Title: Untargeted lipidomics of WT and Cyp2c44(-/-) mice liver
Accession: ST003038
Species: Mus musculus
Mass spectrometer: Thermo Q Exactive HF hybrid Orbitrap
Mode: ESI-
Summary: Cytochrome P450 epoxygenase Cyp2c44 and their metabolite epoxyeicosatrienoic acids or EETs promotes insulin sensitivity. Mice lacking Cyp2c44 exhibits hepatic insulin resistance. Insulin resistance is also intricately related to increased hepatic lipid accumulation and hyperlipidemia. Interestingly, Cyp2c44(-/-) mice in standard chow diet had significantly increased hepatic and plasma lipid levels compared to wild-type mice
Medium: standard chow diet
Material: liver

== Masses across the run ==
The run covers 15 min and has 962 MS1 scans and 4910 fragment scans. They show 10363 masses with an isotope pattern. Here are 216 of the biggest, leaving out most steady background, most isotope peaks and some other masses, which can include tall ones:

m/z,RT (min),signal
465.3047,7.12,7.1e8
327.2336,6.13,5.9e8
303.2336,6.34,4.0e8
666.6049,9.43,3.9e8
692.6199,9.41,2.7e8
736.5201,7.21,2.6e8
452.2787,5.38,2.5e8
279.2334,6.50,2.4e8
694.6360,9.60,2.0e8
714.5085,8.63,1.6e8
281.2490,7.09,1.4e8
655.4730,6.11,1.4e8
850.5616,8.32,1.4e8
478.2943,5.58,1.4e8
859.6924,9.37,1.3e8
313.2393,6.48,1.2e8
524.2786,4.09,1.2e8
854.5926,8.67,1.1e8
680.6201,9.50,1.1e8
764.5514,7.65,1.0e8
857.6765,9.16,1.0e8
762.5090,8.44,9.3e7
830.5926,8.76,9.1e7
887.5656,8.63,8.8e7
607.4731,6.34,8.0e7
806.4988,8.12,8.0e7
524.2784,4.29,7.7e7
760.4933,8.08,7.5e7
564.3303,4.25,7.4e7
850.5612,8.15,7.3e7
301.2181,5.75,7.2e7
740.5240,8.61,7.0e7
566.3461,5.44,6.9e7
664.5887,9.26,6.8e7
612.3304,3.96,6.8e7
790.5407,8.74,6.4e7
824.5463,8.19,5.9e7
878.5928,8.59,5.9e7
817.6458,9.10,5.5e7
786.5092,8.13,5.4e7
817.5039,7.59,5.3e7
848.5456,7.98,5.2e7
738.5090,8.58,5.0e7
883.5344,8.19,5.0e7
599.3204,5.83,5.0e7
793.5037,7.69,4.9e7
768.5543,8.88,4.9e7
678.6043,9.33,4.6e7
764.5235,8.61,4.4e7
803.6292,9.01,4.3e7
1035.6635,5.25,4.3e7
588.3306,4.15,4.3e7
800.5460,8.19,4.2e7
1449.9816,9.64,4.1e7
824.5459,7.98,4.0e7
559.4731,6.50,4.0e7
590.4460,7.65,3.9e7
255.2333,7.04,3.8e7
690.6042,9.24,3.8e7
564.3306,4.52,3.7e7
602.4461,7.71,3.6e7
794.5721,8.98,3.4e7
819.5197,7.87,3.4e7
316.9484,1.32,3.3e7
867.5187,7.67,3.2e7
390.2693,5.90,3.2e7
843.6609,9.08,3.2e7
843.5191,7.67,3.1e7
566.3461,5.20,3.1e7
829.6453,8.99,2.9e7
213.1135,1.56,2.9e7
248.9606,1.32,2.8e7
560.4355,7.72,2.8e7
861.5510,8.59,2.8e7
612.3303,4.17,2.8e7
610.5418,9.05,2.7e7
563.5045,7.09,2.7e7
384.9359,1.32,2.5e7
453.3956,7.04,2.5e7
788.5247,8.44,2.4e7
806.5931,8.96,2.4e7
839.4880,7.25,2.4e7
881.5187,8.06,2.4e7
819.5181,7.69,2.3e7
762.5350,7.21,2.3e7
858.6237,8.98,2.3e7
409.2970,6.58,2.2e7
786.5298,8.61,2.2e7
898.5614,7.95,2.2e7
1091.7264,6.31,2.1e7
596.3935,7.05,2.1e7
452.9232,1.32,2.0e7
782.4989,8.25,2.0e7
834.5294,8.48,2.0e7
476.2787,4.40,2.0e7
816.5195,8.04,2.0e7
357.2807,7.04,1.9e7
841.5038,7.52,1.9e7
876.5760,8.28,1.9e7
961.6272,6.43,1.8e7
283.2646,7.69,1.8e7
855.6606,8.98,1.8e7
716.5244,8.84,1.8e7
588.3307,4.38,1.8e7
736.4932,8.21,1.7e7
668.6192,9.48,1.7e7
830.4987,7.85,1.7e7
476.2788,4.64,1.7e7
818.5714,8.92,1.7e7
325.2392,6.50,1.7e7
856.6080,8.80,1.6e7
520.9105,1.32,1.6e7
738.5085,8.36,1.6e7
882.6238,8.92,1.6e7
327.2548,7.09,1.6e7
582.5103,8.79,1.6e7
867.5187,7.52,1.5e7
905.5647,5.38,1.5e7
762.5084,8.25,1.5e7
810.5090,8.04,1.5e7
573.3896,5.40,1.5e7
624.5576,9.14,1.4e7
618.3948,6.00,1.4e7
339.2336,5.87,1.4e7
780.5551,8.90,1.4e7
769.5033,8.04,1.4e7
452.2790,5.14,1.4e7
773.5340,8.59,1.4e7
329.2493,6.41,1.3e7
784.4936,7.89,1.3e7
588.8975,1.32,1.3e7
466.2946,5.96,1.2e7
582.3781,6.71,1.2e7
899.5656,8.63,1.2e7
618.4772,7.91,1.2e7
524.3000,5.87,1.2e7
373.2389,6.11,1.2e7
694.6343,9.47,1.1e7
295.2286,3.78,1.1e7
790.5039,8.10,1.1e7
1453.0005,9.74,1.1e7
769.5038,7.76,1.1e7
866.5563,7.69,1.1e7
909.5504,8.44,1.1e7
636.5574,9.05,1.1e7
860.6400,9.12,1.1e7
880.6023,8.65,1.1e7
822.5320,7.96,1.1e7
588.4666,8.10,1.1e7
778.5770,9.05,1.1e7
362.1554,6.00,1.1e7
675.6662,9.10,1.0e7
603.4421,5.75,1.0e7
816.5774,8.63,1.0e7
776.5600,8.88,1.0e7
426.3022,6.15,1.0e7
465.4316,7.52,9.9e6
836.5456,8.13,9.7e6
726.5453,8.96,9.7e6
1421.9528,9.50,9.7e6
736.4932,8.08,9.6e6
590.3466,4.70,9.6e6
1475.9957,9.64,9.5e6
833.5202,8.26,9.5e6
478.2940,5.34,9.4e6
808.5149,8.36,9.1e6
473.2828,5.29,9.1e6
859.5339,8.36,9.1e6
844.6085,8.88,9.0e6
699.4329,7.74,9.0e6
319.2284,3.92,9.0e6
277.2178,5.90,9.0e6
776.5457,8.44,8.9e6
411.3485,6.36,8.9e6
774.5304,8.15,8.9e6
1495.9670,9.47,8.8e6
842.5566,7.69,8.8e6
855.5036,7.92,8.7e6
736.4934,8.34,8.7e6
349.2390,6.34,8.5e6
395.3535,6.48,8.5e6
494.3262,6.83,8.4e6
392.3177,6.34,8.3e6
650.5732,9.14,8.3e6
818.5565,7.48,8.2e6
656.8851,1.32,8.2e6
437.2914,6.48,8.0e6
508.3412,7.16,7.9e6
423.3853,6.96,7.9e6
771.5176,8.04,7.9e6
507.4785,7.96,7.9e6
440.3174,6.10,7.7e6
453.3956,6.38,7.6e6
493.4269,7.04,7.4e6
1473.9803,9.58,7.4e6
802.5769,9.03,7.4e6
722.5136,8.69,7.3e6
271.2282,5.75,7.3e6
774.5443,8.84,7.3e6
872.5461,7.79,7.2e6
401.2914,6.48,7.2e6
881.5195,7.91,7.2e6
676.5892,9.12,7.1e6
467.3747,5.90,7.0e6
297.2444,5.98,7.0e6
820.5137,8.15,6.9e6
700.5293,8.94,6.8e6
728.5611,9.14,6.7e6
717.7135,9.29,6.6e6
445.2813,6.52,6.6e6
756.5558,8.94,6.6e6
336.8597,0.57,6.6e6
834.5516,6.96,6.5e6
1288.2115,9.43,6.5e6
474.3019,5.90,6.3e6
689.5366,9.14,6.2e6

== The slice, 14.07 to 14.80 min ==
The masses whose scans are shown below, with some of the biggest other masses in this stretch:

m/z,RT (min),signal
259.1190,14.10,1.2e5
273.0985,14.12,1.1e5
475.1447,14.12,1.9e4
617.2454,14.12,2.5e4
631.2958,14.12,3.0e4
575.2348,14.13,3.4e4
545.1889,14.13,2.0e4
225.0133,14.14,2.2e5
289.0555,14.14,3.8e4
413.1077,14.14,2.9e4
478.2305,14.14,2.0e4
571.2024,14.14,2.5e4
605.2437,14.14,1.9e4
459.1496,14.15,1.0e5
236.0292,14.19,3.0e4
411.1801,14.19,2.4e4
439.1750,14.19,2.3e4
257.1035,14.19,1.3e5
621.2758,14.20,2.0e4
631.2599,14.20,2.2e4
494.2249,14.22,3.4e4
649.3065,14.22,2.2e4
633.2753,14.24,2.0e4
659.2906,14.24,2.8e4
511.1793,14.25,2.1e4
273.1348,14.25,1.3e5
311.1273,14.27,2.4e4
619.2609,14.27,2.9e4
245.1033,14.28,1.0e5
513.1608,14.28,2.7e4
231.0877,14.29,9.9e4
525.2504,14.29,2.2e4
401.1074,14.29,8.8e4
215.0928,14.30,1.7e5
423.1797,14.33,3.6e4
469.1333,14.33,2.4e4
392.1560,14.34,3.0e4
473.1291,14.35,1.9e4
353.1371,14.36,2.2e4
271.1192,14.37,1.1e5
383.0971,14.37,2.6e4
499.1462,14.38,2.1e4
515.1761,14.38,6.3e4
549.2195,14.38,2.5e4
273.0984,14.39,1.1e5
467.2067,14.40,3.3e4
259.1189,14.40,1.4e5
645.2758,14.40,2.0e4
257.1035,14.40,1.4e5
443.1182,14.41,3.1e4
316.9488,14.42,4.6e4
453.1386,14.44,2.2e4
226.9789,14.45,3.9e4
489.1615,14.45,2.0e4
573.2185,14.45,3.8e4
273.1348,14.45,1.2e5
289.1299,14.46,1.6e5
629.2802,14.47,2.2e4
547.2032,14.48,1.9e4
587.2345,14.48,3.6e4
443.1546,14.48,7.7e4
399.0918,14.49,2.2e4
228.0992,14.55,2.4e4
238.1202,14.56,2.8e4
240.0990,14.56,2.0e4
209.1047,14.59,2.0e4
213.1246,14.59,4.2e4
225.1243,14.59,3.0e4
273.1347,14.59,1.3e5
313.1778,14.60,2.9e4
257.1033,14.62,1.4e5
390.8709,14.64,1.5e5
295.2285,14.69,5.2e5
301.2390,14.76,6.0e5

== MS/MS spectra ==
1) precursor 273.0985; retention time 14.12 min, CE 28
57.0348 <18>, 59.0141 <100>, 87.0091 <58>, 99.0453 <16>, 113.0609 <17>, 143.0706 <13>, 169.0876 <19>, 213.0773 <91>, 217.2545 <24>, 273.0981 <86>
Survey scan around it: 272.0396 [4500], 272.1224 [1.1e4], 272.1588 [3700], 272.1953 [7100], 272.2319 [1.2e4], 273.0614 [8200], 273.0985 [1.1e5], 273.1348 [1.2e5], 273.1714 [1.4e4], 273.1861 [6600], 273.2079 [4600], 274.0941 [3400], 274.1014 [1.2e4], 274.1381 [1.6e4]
The ion is C12H17O7-. (p = 0.99).
Assigned peaks:
- 57.0348: C3H5O-
- 59.0141: C2H3O2-
- 87.0091: C3H3O3-
- 99.0453: C5H7O2-
- 113.0609: C6H9O2-
- 143.0706: C7H11O3-
- 169.0876: C9H13O3-
- 213.0773: C10H13O5-
- 273.0981: precursor

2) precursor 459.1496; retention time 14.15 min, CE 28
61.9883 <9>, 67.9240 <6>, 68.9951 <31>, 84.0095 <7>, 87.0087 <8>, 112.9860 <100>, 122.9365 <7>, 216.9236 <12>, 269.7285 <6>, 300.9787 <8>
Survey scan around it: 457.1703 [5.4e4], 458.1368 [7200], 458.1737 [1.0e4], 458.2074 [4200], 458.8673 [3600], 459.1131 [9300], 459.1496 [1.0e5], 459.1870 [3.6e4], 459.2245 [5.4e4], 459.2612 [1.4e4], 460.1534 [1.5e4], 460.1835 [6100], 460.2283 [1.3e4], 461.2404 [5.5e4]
Ion formula probably C18H26F3O10-. This ion alone may not settle the call. (p = 0.73) The spectrum may be mixed.
Assigned peaks:
- 68.9951: CF3-
- 87.0087: C3H3O3-
- 112.9860: C2F3O2-

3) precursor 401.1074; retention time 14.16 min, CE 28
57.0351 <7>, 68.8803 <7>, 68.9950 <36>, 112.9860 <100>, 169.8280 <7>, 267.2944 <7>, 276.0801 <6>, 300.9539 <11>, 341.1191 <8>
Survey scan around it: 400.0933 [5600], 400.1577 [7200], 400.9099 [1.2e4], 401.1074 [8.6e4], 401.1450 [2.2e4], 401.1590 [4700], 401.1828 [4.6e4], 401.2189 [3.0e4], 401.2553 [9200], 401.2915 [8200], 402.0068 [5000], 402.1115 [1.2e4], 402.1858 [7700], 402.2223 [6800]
The ion is C15H20F3O9-. This ion alone may not settle the call. (p = 0.94).
Assigned peaks:
- 57.0351: C3H5O-
- 68.9950: CF3-
- 112.9860: C2F3O2-

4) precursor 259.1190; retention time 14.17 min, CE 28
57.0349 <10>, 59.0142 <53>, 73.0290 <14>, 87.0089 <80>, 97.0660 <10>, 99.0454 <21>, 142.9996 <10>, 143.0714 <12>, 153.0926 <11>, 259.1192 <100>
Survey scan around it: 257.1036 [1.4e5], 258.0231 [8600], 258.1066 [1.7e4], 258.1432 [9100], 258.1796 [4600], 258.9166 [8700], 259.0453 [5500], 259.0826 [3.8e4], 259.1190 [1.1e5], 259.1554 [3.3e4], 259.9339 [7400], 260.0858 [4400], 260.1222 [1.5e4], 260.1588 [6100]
The ion is C12H19O6-. (p = 1.00).
Assigned peaks:
- 57.0349: C3H5O-
- 59.0142: C2H3O2-
- 73.0290: C3H5O2-
- 87.0089: C3H3O3-
- 97.0660: C6H9O-
- 99.0454: C5H7O2-
- 142.9996: C5H3O5-
- 143.0714: C7H11O3-
- 153.0926: C9H13O2-
- 259.1192: precursor

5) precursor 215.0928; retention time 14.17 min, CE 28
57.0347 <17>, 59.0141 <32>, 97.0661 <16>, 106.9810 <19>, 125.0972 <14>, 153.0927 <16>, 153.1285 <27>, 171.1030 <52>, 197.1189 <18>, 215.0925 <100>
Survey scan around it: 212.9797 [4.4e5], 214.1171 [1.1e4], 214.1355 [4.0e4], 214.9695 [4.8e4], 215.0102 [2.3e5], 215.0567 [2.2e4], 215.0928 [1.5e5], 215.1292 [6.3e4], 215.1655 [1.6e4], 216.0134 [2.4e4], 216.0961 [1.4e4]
The ion is C10H15O5-. (p = 1.00).
Assigned peaks:
- 57.0347: C3H5O-
- 59.0141: C2H3O2-
- 97.0661: C6H9O-
- 125.0972: C8H13O-
- 153.0927: C9H13O2-
- 171.1030: C9H15O3-
- 215.0925: precursor

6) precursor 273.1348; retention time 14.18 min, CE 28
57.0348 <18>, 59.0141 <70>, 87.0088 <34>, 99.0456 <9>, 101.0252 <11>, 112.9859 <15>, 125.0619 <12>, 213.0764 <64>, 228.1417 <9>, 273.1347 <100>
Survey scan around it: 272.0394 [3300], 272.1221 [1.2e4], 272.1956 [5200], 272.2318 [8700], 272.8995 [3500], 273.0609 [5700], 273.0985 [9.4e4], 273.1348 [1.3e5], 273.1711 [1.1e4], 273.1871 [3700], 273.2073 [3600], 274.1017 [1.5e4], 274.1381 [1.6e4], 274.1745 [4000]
The ion is C13H21O6-. (p = 1.00).
Assigned peaks:
- 57.0348: C3H5O-
- 59.0141: C2H3O2-
- 87.0088: C3H3O3-
- 99.0456: C5H7O2-
- 101.0252: C4H5O3-
- 125.0619: C7H9O2-
- 213.0764: C10H13O5-
- 273.1347: precursor

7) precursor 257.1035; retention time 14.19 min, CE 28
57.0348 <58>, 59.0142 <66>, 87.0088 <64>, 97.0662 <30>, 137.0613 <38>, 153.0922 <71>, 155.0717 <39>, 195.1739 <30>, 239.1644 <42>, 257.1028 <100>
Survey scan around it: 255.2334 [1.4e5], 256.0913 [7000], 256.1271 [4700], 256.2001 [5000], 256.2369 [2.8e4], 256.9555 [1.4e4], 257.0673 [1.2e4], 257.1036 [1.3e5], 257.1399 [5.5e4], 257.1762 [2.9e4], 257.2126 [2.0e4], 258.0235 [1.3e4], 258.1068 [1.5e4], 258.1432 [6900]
The ion is C12H17O6-. (p = 0.99).
Assigned peaks:
- 57.0348: C3H5O-
- 59.0142: C2H3O2-
- 87.0088: C3H3O3-
- 97.0662: C6H9O-
- 137.0613: C8H9O2-
- 153.0922: C9H13O2-
- 155.0717: C8H11O3-
- 257.1028: precursor

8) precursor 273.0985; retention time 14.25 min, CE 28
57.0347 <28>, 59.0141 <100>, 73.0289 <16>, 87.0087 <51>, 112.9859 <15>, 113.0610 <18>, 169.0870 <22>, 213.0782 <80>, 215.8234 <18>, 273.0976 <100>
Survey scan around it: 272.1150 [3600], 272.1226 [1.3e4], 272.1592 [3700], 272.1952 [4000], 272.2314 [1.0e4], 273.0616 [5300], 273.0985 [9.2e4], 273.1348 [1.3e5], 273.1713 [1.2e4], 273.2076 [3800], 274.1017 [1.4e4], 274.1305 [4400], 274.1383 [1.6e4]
The ion is C12H17O7-. (p = 0.99).
Assigned peaks:
- 57.0347: C3H5O-
- 59.0141: C2H3O2-
- 73.0289: C3H5O2-
- 87.0087: C3H3O3-
- 113.0610: C6H9O2-
- 169.0870: C9H13O3-
- 273.0976: precursor

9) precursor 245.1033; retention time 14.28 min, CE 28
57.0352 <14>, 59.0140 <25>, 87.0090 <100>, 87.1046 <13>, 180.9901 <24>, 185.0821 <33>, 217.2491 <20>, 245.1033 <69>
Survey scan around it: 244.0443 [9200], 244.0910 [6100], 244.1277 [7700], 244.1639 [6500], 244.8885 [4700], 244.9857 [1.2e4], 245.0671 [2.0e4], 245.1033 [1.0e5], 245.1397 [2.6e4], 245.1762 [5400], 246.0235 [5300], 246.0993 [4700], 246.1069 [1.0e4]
The ion is C11H17O6-. (p = 1.00).
Assigned peaks:
- 57.0352: C3H5O-
- 59.0140: C2H3O2-
- 87.0090: C3H3O3-
- 185.0821: C9H13O4-
- 245.1033: precursor

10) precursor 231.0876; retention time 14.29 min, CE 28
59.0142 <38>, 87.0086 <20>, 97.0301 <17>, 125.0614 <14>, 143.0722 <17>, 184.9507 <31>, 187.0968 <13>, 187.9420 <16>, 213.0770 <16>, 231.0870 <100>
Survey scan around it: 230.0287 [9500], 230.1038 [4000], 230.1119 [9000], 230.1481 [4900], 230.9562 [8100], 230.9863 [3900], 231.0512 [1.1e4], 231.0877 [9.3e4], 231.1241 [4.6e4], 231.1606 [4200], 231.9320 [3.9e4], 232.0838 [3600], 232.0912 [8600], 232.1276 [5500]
The ion is C10H15O6-. (p = 1.00).
Assigned peaks:
- 59.0142: C2H3O2-
- 87.0086: C3H3O3-
- 97.0301: C5H5O2-
- 125.0614: C7H9O2-
- 143.0722: C7H11O3-
- 213.0770: C10H13O5-
- 231.0870: precursor

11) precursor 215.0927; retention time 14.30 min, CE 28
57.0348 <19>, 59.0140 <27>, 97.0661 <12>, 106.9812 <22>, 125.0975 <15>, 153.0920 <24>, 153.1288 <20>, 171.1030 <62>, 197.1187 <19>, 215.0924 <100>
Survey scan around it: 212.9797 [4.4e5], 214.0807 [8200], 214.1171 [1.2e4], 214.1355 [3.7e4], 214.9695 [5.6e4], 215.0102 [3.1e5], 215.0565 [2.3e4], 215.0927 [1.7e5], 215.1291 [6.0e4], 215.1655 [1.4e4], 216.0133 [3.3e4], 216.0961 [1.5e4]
The ion is C10H15O5-. (p = 1.00).
Assigned peaks:
- 57.0348: C3H5O-
- 59.0140: C2H3O2-
- 97.0661: C6H9O-
- 125.0975: C8H13O-
- 153.0920: C9H13O2-
- 171.1030: C9H15O3-
- 215.0924: precursor

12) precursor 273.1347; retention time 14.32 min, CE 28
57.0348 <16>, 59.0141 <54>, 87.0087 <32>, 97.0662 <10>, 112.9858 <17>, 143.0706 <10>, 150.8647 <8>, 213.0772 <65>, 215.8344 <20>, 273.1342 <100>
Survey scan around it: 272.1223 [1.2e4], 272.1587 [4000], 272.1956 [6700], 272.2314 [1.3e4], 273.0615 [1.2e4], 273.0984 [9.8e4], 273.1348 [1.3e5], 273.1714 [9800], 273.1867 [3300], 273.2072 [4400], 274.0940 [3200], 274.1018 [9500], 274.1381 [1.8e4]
The ion is C13H21O6-. (p = 1.00).
Assigned peaks:
- 57.0348: C3H5O-
- 59.0141: C2H3O2-
- 87.0087: C3H3O3-
- 97.0662: C6H9O-
- 213.0772: C10H13O5-
- 273.1342: precursor

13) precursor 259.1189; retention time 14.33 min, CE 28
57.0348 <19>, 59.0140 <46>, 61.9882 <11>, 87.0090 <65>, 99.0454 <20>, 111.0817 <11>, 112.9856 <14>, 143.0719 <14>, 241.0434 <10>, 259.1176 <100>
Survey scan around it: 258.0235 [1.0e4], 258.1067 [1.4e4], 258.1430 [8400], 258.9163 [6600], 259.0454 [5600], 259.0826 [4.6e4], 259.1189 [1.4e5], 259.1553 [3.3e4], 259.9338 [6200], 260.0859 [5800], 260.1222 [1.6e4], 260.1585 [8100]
The ion is C12H19O6-. (p = 1.00).
Assigned peaks:
- 57.0348: C3H5O-
- 59.0140: C2H3O2-
- 87.0090: C3H3O3-
- 99.0454: C5H7O2-
- 111.0817: C7H11O-
- 143.0719: C7H11O3-
- 259.1176: precursor

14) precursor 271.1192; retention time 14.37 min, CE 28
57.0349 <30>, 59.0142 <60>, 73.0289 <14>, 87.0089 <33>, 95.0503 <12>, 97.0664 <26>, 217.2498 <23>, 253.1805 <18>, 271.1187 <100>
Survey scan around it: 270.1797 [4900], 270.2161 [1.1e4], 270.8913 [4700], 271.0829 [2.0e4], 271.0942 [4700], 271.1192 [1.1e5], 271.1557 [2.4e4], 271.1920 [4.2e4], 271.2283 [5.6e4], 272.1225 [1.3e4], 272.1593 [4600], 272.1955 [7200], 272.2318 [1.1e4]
The ion is C13H19O6-. (p = 0.98).
Assigned peaks:
- 57.0349: C3H5O-
- 59.0142: C2H3O2-
- 73.0289: C3H5O2-
- 87.0089: C3H3O3-
- 95.0503: C6H7O-
- 97.0664: C6H9O-
- 271.1187: precursor

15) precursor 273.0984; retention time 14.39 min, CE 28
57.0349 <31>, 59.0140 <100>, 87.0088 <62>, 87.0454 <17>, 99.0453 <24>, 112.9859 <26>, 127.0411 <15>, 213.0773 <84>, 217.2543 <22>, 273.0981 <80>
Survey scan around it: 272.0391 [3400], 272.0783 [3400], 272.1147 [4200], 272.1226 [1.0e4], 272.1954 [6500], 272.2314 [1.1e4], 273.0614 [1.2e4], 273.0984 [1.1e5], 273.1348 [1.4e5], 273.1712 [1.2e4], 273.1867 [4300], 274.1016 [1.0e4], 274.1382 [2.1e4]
The ion is C12H17O7-. (p = 0.99).
Assigned peaks:
- 57.0349: C3H5O-
- 59.0140: C2H3O2-
- 87.0088: C3H3O3-
- 87.0454: C4H7O2-
- 99.0453: C5H7O2-
- 127.0411: C6H7O3-
- 213.0773: C10H13O5-
- 273.0981: precursor

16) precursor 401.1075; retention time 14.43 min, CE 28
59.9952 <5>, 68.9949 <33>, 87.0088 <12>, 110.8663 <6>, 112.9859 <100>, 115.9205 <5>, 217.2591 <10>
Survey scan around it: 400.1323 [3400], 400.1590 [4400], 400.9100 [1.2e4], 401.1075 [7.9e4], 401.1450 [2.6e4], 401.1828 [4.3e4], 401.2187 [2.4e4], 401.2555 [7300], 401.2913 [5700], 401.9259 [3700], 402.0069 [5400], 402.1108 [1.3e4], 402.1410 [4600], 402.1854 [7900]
The ion is C15H20F3O9-. This ion alone may not settle the call. (p = 0.94).
Assigned peaks:
- 68.9949: CF3-
- 87.0088: C3H3O3-
- 112.9859: C2F3O2-

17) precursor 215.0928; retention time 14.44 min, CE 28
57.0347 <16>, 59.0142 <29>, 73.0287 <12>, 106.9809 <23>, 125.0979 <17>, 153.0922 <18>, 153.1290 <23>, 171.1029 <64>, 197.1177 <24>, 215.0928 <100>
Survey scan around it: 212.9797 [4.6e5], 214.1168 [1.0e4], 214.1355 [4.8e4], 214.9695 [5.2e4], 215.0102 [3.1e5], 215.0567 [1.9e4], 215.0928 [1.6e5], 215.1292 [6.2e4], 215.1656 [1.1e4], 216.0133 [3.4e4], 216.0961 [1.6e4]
The ion is C10H15O5-. (p = 1.00).
Assigned peaks:
- 57.0347: C3H5O-
- 59.0142: C2H3O2-
- 73.0287: C3H5O2-
- 125.0979: C8H13O-
- 153.0922: C9H13O2-
- 171.1029: C9H15O3-
- 215.0928: precursor

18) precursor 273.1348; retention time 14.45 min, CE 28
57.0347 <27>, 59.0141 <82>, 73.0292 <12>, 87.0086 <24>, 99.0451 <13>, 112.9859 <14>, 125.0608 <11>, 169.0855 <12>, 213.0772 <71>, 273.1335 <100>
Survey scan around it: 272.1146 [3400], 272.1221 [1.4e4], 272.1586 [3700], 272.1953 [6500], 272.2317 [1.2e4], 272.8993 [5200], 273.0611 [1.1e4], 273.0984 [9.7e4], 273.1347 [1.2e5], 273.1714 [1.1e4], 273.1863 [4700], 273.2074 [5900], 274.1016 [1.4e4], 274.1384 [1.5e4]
The ion is C13H21O6-. (p = 1.00).
Assigned peaks:
- 57.0347: C3H5O-
- 59.0141: C2H3O2-
- 73.0292: C3H5O2-
- 87.0086: C3H3O3-
- 99.0451: C5H7O2-
- 125.0608: C7H9O2-
- 213.0772: C10H13O5-
- 273.1335: precursor

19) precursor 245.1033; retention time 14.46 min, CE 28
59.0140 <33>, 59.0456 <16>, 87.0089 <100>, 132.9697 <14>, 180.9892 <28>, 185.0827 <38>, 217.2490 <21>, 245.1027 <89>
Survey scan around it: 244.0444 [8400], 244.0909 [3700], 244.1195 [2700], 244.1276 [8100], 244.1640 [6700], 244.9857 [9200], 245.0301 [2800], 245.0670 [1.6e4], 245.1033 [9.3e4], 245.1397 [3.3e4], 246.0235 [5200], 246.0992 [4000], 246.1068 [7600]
The ion is C11H17O6-. (p = 1.00).
Assigned peaks:
- 59.0140: C2H3O2-
- 87.0089: C3H3O3-
- 185.0827: C9H13O4-
- 245.1027: precursor

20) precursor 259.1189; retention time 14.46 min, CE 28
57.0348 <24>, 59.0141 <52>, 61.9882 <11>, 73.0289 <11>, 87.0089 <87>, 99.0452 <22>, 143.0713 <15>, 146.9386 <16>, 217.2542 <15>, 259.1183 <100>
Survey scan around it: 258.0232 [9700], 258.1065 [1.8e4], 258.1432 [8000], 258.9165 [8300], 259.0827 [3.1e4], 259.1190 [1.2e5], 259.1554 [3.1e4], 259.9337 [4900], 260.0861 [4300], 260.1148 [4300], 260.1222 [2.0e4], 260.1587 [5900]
The ion is C12H19O6-. (p = 1.00).
Assigned peaks:
- 57.0348: C3H5O-
- 59.0141: C2H3O2-
- 73.0289: C3H5O2-
- 87.0089: C3H3O3-
- 99.0452: C5H7O2-
- 143.0713: C7H11O3-
- 259.1183: precursor

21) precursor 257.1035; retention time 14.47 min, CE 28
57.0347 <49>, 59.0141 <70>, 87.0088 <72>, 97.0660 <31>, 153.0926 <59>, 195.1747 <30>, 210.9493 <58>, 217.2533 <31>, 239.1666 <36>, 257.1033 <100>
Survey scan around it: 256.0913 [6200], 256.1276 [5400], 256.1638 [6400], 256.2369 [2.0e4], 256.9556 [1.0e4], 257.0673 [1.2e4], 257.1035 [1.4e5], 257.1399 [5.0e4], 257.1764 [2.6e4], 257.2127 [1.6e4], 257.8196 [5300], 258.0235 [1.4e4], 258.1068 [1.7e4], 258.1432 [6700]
The ion is C12H17O6-. (p = 0.99).
Assigned peaks:
- 57.0347: C3H5O-
- 59.0141: C2H3O2-
- 87.0088: C3H3O3-
- 97.0660: C6H9O-
- 153.0926: C9H13O2-
- 257.1033: precursor

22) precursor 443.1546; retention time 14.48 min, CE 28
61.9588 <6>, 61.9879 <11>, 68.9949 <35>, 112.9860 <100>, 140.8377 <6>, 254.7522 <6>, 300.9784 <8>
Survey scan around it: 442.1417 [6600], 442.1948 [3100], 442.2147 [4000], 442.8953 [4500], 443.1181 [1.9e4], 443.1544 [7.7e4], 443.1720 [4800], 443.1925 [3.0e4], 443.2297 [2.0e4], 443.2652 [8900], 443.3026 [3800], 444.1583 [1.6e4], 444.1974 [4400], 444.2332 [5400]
Ion formula probably C18H28NaO11-. This ion alone may not settle the call. (p = 0.52) The spectrum may be mixed.
Assigned peaks:
- 112.9860: C2H2NaO4-

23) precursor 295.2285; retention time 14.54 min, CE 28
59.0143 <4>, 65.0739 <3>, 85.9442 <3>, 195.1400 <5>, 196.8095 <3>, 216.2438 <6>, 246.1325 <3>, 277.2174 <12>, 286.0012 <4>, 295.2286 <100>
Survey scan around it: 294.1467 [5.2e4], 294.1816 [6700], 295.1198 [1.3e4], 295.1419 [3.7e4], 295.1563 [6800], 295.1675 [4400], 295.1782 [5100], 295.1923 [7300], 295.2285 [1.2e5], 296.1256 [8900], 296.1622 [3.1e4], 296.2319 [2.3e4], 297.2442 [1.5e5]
The ion is C18H31O3-. (p = 1.00).
Assigned peaks:
- 59.0143: C2H3O2-
- 195.1400: C12H19O2-
- 277.2174: C18H29O2-
- 295.2286: precursor

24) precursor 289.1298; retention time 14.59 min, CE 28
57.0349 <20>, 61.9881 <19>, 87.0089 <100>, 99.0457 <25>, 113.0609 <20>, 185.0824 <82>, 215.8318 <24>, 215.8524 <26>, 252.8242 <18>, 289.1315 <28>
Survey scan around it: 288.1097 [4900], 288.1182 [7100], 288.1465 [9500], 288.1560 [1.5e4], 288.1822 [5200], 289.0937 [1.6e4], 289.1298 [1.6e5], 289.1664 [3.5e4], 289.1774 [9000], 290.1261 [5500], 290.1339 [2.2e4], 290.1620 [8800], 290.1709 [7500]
The ion is C13H21O7-. (p = 0.97).
Assigned peaks:
- 57.0349: C3H5O-
- 87.0089: C3H3O3-
- 99.0457: C5H7O2-
- 113.0609: C6H9O2-
- 185.0824: C9H13O4-
- 289.1315: precursor

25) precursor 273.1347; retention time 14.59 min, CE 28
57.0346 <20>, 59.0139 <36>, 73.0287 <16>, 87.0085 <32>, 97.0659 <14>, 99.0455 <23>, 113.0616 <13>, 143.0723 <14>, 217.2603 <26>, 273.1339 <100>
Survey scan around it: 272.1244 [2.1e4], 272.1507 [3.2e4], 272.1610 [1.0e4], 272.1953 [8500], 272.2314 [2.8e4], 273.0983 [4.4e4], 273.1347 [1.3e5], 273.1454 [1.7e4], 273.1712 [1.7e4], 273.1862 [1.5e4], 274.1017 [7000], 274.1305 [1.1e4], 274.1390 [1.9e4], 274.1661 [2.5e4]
The ion is C13H21O6-. (p = 0.98).
Assigned peaks:
- 57.0346: C3H5O-
- 59.0139: C2H3O2-
- 73.0287: C3H5O2-
- 87.0085: C3H3O3-
- 97.0659: C6H9O-
- 99.0455: C5H7O2-
- 113.0616: C6H9O2-
- 143.0723: C7H11O3-
- 273.1339: precursor

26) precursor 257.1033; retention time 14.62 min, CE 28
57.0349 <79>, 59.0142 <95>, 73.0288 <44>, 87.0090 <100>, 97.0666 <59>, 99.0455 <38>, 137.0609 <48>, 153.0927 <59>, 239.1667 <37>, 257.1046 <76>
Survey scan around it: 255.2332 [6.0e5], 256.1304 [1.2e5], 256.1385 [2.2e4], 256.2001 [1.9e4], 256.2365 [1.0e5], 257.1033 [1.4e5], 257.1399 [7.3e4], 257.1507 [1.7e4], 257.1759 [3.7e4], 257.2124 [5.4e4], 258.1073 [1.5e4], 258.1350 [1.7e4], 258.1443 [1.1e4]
The ion is C12H17O6-. (p = 0.99).
Assigned peaks:
- 57.0349: C3H5O-
- 59.0142: C2H3O2-
- 73.0288: C3H5O2-
- 87.0090: C3H3O3-
- 97.0666: C6H9O-
- 99.0455: C5H7O2-
- 137.0609: C8H9O2-
- 153.0927: C9H13O2-
- 257.1046: precursor

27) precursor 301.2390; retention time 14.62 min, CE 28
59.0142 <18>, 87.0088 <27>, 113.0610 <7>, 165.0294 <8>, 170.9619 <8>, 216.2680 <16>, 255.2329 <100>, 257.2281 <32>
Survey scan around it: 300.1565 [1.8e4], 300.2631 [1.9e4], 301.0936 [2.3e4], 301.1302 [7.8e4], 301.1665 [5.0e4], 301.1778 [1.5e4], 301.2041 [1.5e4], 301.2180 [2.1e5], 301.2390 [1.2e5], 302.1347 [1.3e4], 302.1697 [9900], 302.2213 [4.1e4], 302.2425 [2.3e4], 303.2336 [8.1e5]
The ion is C17H33O4-. (p = 1.00).
Assigned peaks:
- 59.0142: C2H3O2-
- 87.0088: C3H3O3-
- 113.0610: C6H9O2-
- 255.2329: C16H31O2-

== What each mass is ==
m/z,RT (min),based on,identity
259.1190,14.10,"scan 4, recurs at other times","C12H19O6- (perhaps background, or a peak's tail)"
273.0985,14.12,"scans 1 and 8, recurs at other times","C12H17O7- (perhaps background, or a peak's tail)"
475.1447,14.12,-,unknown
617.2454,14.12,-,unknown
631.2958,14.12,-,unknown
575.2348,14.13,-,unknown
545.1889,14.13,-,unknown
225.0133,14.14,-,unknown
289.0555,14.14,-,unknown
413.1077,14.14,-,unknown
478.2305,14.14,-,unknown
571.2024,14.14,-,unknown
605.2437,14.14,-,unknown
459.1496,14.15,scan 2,tentatively C18H26F3O10- (the spectrum may be mixed)
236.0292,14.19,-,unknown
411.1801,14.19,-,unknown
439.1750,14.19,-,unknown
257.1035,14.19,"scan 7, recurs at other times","C12H17O6- (perhaps background, or a peak's tail)"
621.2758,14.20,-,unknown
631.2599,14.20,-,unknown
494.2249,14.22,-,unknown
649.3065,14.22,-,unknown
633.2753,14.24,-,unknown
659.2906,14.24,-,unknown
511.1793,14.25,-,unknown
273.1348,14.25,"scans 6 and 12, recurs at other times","C13H21O6- (perhaps background, or a peak's tail)"
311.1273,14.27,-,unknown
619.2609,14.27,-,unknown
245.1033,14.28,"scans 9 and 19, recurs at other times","C11H17O6- (perhaps background, or a peak's tail)"
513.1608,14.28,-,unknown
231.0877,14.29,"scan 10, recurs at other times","C10H15O6- (perhaps background, or a peak's tail)"
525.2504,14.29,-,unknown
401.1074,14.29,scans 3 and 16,probably C15H20F3O9-
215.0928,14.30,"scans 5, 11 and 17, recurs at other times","C10H15O5- (perhaps background, or a peak's tail)"
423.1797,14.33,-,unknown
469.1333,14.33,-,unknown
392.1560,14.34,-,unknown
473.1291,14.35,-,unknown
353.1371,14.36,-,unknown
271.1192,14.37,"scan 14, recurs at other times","C13H19O6- (perhaps background, or a peak's tail)"
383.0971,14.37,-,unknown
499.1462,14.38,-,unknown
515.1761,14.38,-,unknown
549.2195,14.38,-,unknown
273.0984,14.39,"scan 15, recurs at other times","C12H17O7- (perhaps background, or a peak's tail)"
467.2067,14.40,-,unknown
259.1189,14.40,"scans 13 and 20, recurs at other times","C12H19O6- (perhaps background, or a peak's tail)"
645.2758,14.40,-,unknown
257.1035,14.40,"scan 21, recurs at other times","C12H17O6- (perhaps background, or a peak's tail)"
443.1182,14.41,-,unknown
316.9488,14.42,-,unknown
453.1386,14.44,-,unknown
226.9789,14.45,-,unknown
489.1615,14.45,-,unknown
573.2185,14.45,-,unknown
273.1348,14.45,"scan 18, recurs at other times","C13H21O6- (perhaps background, or a peak's tail)"
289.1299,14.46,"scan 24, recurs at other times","C13H21O7- (perhaps background, or a peak's tail)"
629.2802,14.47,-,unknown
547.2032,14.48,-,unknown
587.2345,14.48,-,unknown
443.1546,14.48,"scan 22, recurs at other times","tentatively C18H28NaO11- (the spectrum may be mixed) (perhaps background, or a peak's tail)"
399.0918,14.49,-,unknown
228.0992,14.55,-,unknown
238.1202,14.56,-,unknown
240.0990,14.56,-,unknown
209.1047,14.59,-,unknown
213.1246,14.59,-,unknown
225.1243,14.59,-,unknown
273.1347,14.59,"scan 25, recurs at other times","C13H21O6- (perhaps background, or a peak's tail)"
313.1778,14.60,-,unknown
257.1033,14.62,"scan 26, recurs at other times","C12H17O6- (perhaps background, or a peak's tail)"
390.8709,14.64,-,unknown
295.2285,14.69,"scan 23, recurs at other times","C18H31O3- (perhaps background, or a peak's tail)"
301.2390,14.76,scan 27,C17H33O4-